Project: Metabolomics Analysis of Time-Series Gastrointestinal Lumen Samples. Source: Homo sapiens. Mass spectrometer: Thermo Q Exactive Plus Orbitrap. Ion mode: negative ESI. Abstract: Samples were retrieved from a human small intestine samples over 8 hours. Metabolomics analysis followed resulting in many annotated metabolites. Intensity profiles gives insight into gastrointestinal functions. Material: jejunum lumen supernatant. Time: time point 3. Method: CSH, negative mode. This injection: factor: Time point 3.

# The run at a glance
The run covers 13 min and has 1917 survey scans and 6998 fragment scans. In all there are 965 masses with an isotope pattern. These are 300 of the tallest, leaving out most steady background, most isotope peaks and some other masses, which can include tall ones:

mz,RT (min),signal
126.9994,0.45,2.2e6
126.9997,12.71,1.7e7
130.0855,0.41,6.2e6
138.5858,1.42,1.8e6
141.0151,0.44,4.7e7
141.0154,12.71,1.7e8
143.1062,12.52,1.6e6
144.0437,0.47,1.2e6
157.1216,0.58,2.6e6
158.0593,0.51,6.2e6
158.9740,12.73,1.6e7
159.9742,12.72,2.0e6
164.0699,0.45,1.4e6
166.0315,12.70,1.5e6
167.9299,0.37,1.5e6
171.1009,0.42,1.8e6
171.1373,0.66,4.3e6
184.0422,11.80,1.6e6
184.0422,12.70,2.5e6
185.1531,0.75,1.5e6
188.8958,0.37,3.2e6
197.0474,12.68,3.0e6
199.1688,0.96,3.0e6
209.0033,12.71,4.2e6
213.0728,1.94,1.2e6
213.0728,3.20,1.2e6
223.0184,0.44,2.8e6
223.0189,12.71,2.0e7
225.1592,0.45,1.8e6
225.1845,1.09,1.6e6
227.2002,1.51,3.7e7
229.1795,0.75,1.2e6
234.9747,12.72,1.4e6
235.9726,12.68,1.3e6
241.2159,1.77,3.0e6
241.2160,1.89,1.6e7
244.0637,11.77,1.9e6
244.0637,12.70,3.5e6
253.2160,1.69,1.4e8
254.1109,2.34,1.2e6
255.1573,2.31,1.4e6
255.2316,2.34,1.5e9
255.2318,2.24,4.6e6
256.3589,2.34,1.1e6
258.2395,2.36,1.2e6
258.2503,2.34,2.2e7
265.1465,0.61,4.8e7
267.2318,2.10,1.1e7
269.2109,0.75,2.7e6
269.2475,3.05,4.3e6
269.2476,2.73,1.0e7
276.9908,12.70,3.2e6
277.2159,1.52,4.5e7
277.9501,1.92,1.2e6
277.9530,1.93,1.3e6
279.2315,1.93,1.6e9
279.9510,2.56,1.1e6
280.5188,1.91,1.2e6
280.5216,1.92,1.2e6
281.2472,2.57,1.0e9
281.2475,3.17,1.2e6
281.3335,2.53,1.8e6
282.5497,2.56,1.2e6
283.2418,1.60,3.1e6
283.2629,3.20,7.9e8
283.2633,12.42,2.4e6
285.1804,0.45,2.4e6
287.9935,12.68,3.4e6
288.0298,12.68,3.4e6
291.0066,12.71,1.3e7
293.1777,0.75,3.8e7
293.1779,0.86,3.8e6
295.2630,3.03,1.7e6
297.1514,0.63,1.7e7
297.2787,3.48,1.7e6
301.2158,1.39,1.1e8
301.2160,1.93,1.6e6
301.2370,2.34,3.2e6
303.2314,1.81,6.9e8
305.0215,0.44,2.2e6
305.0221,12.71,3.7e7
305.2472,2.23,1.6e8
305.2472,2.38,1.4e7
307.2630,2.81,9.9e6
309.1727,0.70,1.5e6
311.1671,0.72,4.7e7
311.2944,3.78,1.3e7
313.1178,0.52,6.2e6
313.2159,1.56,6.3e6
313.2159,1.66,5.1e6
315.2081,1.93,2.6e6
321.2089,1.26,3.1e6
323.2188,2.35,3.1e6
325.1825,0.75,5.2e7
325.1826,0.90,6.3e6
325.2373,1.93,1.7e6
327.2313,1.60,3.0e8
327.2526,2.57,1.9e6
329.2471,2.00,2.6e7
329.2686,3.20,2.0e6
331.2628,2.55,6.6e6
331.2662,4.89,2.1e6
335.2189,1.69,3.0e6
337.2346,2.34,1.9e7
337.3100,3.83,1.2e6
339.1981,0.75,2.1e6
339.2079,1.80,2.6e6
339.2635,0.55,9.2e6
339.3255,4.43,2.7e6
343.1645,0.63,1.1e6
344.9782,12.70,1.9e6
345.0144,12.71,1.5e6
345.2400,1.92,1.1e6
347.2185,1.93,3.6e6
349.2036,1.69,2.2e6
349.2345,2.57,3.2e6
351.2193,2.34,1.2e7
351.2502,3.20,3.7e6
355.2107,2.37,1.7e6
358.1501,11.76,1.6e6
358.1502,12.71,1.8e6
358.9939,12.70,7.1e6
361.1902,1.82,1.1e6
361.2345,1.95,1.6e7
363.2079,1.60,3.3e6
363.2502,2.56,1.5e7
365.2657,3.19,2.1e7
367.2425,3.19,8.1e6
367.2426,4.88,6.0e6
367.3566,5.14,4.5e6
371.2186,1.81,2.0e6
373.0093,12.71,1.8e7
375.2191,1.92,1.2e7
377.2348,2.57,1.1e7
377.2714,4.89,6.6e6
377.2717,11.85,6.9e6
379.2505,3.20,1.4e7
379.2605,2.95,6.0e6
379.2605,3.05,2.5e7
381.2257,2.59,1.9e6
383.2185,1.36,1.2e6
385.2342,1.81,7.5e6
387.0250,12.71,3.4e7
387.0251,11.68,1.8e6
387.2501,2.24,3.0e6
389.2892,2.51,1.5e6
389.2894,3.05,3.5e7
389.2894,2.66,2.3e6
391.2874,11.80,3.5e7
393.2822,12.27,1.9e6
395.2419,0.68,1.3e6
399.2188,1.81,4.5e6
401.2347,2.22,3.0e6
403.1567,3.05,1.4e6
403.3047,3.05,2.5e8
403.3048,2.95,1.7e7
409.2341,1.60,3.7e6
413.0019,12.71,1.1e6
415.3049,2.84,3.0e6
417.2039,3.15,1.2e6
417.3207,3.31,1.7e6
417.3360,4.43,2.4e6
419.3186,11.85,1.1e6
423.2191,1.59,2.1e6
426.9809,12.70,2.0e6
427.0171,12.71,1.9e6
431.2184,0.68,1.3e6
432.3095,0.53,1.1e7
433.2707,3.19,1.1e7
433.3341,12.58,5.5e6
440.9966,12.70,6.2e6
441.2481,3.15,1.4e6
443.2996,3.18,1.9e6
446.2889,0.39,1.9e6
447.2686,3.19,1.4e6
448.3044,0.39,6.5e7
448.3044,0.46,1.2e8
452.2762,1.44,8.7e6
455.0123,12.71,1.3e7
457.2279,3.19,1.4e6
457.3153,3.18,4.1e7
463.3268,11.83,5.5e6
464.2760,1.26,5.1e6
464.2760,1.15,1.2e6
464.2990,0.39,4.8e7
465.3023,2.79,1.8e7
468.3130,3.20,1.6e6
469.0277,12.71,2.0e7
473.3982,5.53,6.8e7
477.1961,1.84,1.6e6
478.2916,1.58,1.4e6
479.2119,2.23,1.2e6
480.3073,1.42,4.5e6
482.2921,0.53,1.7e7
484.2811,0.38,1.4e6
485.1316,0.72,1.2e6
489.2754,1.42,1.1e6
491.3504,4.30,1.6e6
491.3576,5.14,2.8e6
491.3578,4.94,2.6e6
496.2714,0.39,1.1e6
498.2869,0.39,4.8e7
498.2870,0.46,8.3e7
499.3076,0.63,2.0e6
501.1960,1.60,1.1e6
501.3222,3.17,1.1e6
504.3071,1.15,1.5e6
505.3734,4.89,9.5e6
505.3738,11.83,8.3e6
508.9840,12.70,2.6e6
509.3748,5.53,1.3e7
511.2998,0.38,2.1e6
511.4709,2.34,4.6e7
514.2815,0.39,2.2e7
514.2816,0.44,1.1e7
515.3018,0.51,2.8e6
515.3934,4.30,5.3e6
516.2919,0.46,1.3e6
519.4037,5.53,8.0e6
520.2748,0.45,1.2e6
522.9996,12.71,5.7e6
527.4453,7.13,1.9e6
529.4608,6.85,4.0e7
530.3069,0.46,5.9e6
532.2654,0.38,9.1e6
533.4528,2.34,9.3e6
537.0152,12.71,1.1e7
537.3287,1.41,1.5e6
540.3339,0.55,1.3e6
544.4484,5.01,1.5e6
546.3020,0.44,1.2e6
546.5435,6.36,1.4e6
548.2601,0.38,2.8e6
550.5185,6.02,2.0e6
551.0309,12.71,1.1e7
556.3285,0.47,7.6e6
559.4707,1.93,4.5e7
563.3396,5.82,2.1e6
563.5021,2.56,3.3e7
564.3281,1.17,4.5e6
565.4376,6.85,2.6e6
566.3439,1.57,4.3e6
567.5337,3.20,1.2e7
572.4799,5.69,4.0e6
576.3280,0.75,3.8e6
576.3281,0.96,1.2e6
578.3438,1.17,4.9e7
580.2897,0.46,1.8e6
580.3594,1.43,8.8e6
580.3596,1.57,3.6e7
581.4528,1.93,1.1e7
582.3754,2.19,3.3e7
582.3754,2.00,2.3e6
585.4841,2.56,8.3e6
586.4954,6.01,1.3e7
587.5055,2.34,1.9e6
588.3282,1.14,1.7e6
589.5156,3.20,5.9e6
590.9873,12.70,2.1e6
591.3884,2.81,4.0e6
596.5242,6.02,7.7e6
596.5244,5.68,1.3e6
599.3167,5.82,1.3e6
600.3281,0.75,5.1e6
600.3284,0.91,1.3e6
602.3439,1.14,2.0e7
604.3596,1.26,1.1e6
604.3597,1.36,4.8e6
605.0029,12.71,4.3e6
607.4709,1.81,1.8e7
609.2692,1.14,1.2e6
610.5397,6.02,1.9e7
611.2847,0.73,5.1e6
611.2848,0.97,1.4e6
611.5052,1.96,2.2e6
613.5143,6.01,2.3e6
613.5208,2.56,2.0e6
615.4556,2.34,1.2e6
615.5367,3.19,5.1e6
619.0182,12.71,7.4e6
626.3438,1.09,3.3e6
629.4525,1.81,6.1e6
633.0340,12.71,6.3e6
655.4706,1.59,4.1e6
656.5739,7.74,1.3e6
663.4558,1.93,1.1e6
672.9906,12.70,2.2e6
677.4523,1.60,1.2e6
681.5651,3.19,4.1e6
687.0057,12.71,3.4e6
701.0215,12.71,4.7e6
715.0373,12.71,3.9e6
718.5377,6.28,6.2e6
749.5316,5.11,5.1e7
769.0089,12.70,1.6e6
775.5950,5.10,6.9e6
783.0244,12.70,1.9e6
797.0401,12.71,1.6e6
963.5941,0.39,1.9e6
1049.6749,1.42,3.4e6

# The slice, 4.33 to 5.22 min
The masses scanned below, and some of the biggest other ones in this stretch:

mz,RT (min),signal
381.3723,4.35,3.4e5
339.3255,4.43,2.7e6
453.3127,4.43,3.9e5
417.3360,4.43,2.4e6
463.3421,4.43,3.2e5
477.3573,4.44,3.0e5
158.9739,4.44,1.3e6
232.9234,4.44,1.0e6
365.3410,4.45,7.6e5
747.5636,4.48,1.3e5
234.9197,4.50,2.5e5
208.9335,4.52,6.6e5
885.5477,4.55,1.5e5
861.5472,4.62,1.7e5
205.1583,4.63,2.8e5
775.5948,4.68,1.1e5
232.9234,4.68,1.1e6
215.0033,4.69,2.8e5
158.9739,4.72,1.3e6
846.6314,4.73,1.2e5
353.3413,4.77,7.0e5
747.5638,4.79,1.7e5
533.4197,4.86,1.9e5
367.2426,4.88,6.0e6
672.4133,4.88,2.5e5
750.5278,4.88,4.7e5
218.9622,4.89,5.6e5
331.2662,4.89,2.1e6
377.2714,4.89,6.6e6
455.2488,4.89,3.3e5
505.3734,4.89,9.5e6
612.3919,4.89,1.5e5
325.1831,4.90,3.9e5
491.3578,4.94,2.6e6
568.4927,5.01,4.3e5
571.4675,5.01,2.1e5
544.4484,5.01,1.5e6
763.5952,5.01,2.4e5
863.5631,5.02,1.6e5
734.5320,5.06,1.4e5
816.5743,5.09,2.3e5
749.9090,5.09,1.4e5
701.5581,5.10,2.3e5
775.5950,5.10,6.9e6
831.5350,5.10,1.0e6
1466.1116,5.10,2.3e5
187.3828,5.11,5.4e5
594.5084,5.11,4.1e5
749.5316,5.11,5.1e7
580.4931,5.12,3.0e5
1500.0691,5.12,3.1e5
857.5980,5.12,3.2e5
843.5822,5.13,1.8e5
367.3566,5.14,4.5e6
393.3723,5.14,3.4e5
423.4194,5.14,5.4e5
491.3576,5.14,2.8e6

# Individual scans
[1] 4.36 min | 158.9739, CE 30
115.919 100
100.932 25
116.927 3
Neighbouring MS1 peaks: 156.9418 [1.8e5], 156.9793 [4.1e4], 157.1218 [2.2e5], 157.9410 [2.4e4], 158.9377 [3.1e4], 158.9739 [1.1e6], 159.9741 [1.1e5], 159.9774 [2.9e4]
Reads as inorganic or metal-containing ion.

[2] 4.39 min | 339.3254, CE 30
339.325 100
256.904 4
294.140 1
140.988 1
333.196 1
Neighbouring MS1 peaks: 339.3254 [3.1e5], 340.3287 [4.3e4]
Tentative composition C22H43O2-.

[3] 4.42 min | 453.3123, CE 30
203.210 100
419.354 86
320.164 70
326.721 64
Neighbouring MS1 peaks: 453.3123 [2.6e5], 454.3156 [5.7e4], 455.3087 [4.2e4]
Tentative composition C27H46ClO3-. This ion alone may not settle the call. Much of the strong signal is not assigned to this ion.

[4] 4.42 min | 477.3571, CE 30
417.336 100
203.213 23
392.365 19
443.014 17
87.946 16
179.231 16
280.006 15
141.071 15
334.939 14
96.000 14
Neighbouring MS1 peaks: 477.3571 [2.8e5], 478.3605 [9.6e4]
Appears at about the same time as scan 3, and the two masses fit one molecule, C27H46O3, as [M+Cl]- there and [M+CH3COO]- here. The ion is then C29H49O5-.
Assigned peaks: m/z 141.071 C11H9-; m/z 417.336 C27H45O3- (C2H4O2 lost)

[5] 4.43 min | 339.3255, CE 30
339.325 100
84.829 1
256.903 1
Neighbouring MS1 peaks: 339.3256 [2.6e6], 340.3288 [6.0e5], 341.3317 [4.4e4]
Tentative composition C22H43O2-. A better scan would help confirm this.

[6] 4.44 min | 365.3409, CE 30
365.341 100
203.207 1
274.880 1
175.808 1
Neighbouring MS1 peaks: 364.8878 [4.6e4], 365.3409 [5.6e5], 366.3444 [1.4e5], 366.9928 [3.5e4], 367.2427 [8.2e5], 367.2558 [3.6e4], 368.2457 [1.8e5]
Tentative composition C24H45O2-.

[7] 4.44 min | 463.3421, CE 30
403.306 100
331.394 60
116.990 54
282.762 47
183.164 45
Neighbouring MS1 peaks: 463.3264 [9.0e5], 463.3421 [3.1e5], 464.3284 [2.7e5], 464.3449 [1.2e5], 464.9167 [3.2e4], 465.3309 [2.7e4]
Appears at about the same time as scan 3, and together they fit one molecule, C27H46O3, as [M+Cl]- there and [M+HCOO]- here. So this ion is probably C28H47O5-.

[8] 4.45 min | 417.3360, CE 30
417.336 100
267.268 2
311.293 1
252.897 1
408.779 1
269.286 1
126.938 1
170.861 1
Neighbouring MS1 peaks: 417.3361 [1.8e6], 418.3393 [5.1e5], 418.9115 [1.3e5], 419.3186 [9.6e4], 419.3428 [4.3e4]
Elutes with scan 3, and together they fit one molecule, C27H46O3, as [M+Cl]- there and [M-H]- here. That would make the ion C27H45O3-.

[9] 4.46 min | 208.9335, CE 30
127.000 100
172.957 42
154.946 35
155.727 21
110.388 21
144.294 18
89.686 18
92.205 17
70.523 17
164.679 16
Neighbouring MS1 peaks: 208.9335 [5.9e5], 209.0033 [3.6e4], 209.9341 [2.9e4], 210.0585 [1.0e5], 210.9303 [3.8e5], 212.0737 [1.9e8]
Tentative composition C7H4Cl3O-. A better scan would help confirm this. Much of the strong signal is not assigned to this ion.

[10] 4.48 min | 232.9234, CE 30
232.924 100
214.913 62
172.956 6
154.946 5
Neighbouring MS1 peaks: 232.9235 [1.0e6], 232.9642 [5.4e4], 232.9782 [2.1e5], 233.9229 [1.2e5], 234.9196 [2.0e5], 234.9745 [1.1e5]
Reads as inorganic or metal-containing ion.

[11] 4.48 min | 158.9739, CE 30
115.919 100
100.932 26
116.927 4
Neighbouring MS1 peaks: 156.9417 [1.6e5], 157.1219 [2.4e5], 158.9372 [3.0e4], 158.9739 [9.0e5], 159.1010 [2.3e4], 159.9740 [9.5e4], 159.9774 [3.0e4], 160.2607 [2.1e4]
Reads as inorganic or metal-containing ion.

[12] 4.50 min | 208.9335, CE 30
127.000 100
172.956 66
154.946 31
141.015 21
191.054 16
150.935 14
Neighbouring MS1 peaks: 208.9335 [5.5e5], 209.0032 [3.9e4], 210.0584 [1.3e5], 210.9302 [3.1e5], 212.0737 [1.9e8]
Tentative composition C7H4Cl3O-. A better scan would help confirm this. Much of the strong signal is not assigned to this ion.

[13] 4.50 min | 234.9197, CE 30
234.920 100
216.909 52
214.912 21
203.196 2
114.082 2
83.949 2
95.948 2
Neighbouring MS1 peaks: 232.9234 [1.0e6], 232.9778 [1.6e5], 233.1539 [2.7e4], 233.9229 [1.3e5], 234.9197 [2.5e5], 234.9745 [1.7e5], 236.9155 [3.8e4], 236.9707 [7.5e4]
Reads as inorganic or metal-containing ion.

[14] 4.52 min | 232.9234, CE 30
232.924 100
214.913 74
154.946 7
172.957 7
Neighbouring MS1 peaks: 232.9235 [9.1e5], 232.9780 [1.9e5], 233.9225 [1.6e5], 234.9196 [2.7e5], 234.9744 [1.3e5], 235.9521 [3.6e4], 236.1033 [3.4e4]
Reads as inorganic or metal-containing ion.

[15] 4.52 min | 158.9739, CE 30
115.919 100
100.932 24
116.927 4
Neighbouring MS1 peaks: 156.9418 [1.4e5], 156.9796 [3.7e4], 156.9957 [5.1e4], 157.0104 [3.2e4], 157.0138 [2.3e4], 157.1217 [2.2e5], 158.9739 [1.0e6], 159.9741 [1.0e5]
Reads as inorganic or metal-containing ion.

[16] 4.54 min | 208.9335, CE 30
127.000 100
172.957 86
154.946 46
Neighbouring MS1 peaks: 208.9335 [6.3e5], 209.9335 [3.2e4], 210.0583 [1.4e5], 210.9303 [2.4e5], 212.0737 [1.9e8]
Tentative composition C7H4Cl3O-. A better scan would help confirm this.

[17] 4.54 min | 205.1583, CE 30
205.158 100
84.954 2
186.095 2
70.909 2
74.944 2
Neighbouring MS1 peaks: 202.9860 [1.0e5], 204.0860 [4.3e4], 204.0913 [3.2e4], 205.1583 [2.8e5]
Tentative composition C14H21O-. A better scan would help confirm this.

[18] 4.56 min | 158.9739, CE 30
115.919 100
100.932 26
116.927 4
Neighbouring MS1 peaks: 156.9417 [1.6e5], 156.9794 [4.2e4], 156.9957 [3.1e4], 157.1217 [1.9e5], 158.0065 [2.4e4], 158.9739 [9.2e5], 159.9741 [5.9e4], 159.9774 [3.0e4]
Reads as inorganic or metal-containing ion.

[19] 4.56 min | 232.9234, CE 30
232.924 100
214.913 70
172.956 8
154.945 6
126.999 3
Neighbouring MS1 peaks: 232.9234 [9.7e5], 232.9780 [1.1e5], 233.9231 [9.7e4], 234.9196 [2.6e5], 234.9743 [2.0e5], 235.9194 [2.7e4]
Reads as inorganic or metal-containing ion.

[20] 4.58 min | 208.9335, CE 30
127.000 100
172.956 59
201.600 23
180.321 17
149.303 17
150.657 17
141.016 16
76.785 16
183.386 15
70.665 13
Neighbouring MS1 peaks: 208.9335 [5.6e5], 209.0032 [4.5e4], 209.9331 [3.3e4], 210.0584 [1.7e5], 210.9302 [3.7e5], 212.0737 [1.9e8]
Probably not a sample metabolite as such: magnesium adduct ion, MgC3H2O7Cl-.

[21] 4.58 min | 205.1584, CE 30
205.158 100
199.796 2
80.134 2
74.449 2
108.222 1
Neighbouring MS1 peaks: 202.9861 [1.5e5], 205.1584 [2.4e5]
Tentative composition C14H21O-. A better scan would help confirm this.

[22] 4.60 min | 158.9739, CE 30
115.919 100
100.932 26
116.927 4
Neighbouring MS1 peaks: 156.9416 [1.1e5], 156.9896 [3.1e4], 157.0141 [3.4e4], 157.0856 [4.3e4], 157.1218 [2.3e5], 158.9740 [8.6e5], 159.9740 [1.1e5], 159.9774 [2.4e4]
Reads as inorganic or metal-containing ion.

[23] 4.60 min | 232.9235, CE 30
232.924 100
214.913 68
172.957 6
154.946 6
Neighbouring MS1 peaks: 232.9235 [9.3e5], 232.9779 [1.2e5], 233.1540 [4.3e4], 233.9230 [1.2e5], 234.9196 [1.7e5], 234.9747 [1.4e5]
Reads as inorganic or metal-containing ion.

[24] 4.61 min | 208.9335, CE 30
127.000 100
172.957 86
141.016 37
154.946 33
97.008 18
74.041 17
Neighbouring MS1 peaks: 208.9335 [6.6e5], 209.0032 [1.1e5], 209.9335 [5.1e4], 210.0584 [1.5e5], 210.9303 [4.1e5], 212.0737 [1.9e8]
Tentative composition C7H4Cl3O-. A better scan would help confirm this. Much of the strong signal is not assigned to this ion.

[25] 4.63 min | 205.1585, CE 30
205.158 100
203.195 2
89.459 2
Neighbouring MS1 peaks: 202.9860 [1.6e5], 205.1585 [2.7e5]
Tentative composition C14H21O-. A better scan would help confirm this.

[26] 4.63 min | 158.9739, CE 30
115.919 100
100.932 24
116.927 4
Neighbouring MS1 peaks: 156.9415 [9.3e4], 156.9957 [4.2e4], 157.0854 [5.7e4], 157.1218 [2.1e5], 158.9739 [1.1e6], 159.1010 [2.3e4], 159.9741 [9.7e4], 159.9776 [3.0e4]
Reads as inorganic or metal-containing ion.

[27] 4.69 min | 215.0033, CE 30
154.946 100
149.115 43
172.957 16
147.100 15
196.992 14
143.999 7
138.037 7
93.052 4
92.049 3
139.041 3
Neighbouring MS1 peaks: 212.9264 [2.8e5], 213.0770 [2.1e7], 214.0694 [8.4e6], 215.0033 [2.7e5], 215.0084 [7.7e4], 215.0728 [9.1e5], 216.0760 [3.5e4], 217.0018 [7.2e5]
Not annotated. The spectrum may be mixed.

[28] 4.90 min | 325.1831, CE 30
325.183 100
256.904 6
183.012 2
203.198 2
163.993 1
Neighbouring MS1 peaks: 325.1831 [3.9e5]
Tentative composition C18H29O3S-.

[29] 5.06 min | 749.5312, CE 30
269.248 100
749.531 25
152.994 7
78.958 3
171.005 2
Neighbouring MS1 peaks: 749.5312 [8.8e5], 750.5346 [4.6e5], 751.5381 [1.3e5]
Lipid: PG 17:0_17:0 (C40H79O10P, [M-H]-).
Assigned peaks: m/z 152.994 C3H6O5P-; m/z 269.248 C17H33O2-; m/z 749.531 precursor

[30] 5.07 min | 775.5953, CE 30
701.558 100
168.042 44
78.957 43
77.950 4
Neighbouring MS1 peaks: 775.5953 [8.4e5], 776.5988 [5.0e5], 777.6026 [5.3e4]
C42H84N2O8P-; most likely C40H81N2O6P as [M+CH3COO]-. No structure assigned. Likely class: Sphingolipids.
Assigned peaks: m/z 168.042 C4H11NO4P-; m/z 701.558 C39H78N2O6P- (C3H6O2 lost)

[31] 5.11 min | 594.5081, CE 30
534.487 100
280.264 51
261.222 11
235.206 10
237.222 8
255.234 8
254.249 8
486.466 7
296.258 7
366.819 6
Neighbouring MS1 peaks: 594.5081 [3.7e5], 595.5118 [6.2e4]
A weak lead: Cer 34:2;O2, C34H65NO3, [M+CH3COO]-.
Assigned peaks: m/z 235.206 C16H27O-; m/z 254.249 C16H32NO-; m/z 261.222 C18H29O-; m/z 280.264 C18H34NO-; m/z 296.258 C18H34NO2-; m/z 486.466 C33H60NO-; m/z 534.487 C34H64NO3- (C2H4O2 lost)

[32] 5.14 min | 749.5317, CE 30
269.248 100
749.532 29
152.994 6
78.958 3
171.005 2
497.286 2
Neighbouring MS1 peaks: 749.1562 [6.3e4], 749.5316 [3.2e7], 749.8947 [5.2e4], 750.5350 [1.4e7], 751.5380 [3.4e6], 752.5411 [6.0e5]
Lipid: PG 17:0_17:0 (C40H79O10P, [M-H]-).
Assigned peaks: m/z 152.994 C3H6O5P-; m/z 269.248 C17H33O2-; m/z 749.532 precursor

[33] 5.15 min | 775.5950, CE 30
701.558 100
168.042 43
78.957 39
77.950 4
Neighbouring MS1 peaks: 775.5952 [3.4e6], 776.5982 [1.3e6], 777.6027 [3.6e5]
C42H84N2O8P-; most likely C40H81N2O6P as [M+CH3COO]-. No structure assigned. Likely class: Sphingolipids.
Assigned peaks: m/z 168.042 C4H11NO4P-; m/z 701.558 C39H78N2O6P- (C3H6O2 lost)

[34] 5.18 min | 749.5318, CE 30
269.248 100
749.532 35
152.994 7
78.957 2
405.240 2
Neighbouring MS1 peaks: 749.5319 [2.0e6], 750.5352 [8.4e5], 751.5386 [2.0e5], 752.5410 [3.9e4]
The fragments point to phosphatidylglycerol (or its isomer BMP): PG 17:0_17:0, C40H79O10P, [M-H]-. The spectrum gives chain length, not branching or attachment site.
Assigned peaks: m/z 152.994 C3H6O5P-; m/z 269.248 C17H33O2-; m/z 749.532 precursor

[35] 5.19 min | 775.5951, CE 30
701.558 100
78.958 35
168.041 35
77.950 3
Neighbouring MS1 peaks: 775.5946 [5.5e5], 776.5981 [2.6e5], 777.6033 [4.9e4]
C42H84N2O8P-; most likely C40H81N2O6P as [M+CH3COO]-. No structure assigned. Likely class: Sphingolipids.
Assigned peaks: m/z 168.041 C4H11NO4P-; m/z 701.558 C39H78N2O6P- (C3H6O2 lost)

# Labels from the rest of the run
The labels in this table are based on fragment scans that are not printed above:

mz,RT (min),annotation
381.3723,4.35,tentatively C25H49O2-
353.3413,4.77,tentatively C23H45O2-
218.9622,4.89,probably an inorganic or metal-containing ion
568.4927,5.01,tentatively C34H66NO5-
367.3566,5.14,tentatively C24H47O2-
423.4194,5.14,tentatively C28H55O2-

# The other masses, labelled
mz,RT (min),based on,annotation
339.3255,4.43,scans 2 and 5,tentatively C22H43O2-
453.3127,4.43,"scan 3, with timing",probably [M+Cl]- of the molecule that gives 417.3360 (C27H46O3)
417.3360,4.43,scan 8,"probably C27H45O3-, which with 463.3421, 477.3573 and 453.3127 fits [M-H]- of C27H46O3"
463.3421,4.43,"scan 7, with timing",probably [M+HCOO]- of the molecule that gives 417.3360 (C27H46O3)
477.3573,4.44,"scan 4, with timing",probably [M+CH3COO]- of the molecule that gives 417.3360 (C27H46O3)
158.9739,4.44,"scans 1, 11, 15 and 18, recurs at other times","probably an inorganic or metal-containing ion (perhaps background, or a peak's tail)"
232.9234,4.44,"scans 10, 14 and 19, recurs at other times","probably an inorganic or metal-containing ion (perhaps background, or a peak's tail)"
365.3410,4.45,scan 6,tentatively C24H45O2-
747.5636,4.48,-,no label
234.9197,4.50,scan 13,probably an inorganic or metal-containing ion
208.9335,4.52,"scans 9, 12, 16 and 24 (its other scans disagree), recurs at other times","tentatively C7H4Cl3O- (the spectrum may be mixed) (perhaps background, or a peak's tail)"
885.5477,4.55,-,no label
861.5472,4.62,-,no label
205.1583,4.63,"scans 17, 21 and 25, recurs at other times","tentatively C14H21O- (perhaps background, or a peak's tail)"
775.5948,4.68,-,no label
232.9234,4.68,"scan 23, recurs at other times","probably an inorganic or metal-containing ion (perhaps background, or a peak's tail)"
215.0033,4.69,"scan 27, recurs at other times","no label (perhaps background, or a peak's tail)"
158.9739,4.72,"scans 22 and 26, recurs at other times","probably an inorganic or metal-containing ion (perhaps background, or a peak's tail)"
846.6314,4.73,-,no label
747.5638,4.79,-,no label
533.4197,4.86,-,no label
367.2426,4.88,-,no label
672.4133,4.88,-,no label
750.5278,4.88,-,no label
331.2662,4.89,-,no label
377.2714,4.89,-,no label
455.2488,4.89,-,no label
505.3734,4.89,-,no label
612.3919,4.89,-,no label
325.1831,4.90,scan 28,tentatively C18H29O3S-
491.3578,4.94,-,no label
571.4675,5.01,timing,probably [M+NO3]- of the molecule that gives 568.4927 (tentatively C32H63NO3)
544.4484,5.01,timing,probably [M+Cl]- of the molecule that gives 568.4927 (tentatively C32H63NO3)
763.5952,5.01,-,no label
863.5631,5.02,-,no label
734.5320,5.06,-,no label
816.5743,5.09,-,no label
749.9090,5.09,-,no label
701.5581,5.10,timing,probably an in-source fragment of the molecule that gives 775.5950 (C40H81N2O6P)
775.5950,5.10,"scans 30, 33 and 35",probably C40H81N2O6P [M+CH3COO]-
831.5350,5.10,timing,probably [M-H+CH3COONa]- of the molecule that gives 749.5316 (PG 17:0_17:0 or its isomer BMP)
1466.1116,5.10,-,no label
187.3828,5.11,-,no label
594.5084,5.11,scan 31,"tentatively Cer 34:2;O2, C34H65NO3 [M+CH3COO]-"
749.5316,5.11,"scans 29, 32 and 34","PG 17:0_17:0 or its isomer BMP, C40H79O10P [M-H]-"
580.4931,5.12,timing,probably [M+HCOO]- of the molecule that gives 594.5084 (tentatively Cer 34:2;O2)
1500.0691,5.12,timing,probably [2M-H]- of the molecule that gives 749.5316 (PG 17:0_17:0 or its isomer BMP)
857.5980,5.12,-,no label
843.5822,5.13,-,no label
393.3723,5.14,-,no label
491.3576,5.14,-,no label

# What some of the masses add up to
- At 4.43 min, 4 masses probably come from one molecule, C27H46O3: 417.3360 [M-H]-, 463.3421 [M+HCOO]-, 477.3573 [M+CH3COO]- and 453.3127 [M+Cl]-.
- At 5.01 min, 3 masses probably come from one molecule, C32H63NO3: 568.4927 [M+CH3COO]-, 544.4484 [M+Cl]- and 571.4675 [M+NO3]-.
- At 5.10 min, 2 masses probably come from one molecule, C40H81N2O6P: 775.5950 [M+CH3COO]- and 701.5581 fragment.
- At 5.11 min, 3 masses probably come from one molecule, PG 17:0_17:0 or its isomer BMP (C40H79O10P): 749.5316 [M-H]-, 831.5350 [M-H+CH3COONa]- and 1500.0691 [2M-H]-.
- At 5.11 min, 2 masses probably come from one molecule, tentatively Cer 34:2;O2 (C34H65NO3): 594.5084 [M+CH3COO]- and 580.4931 [M+HCOO]-.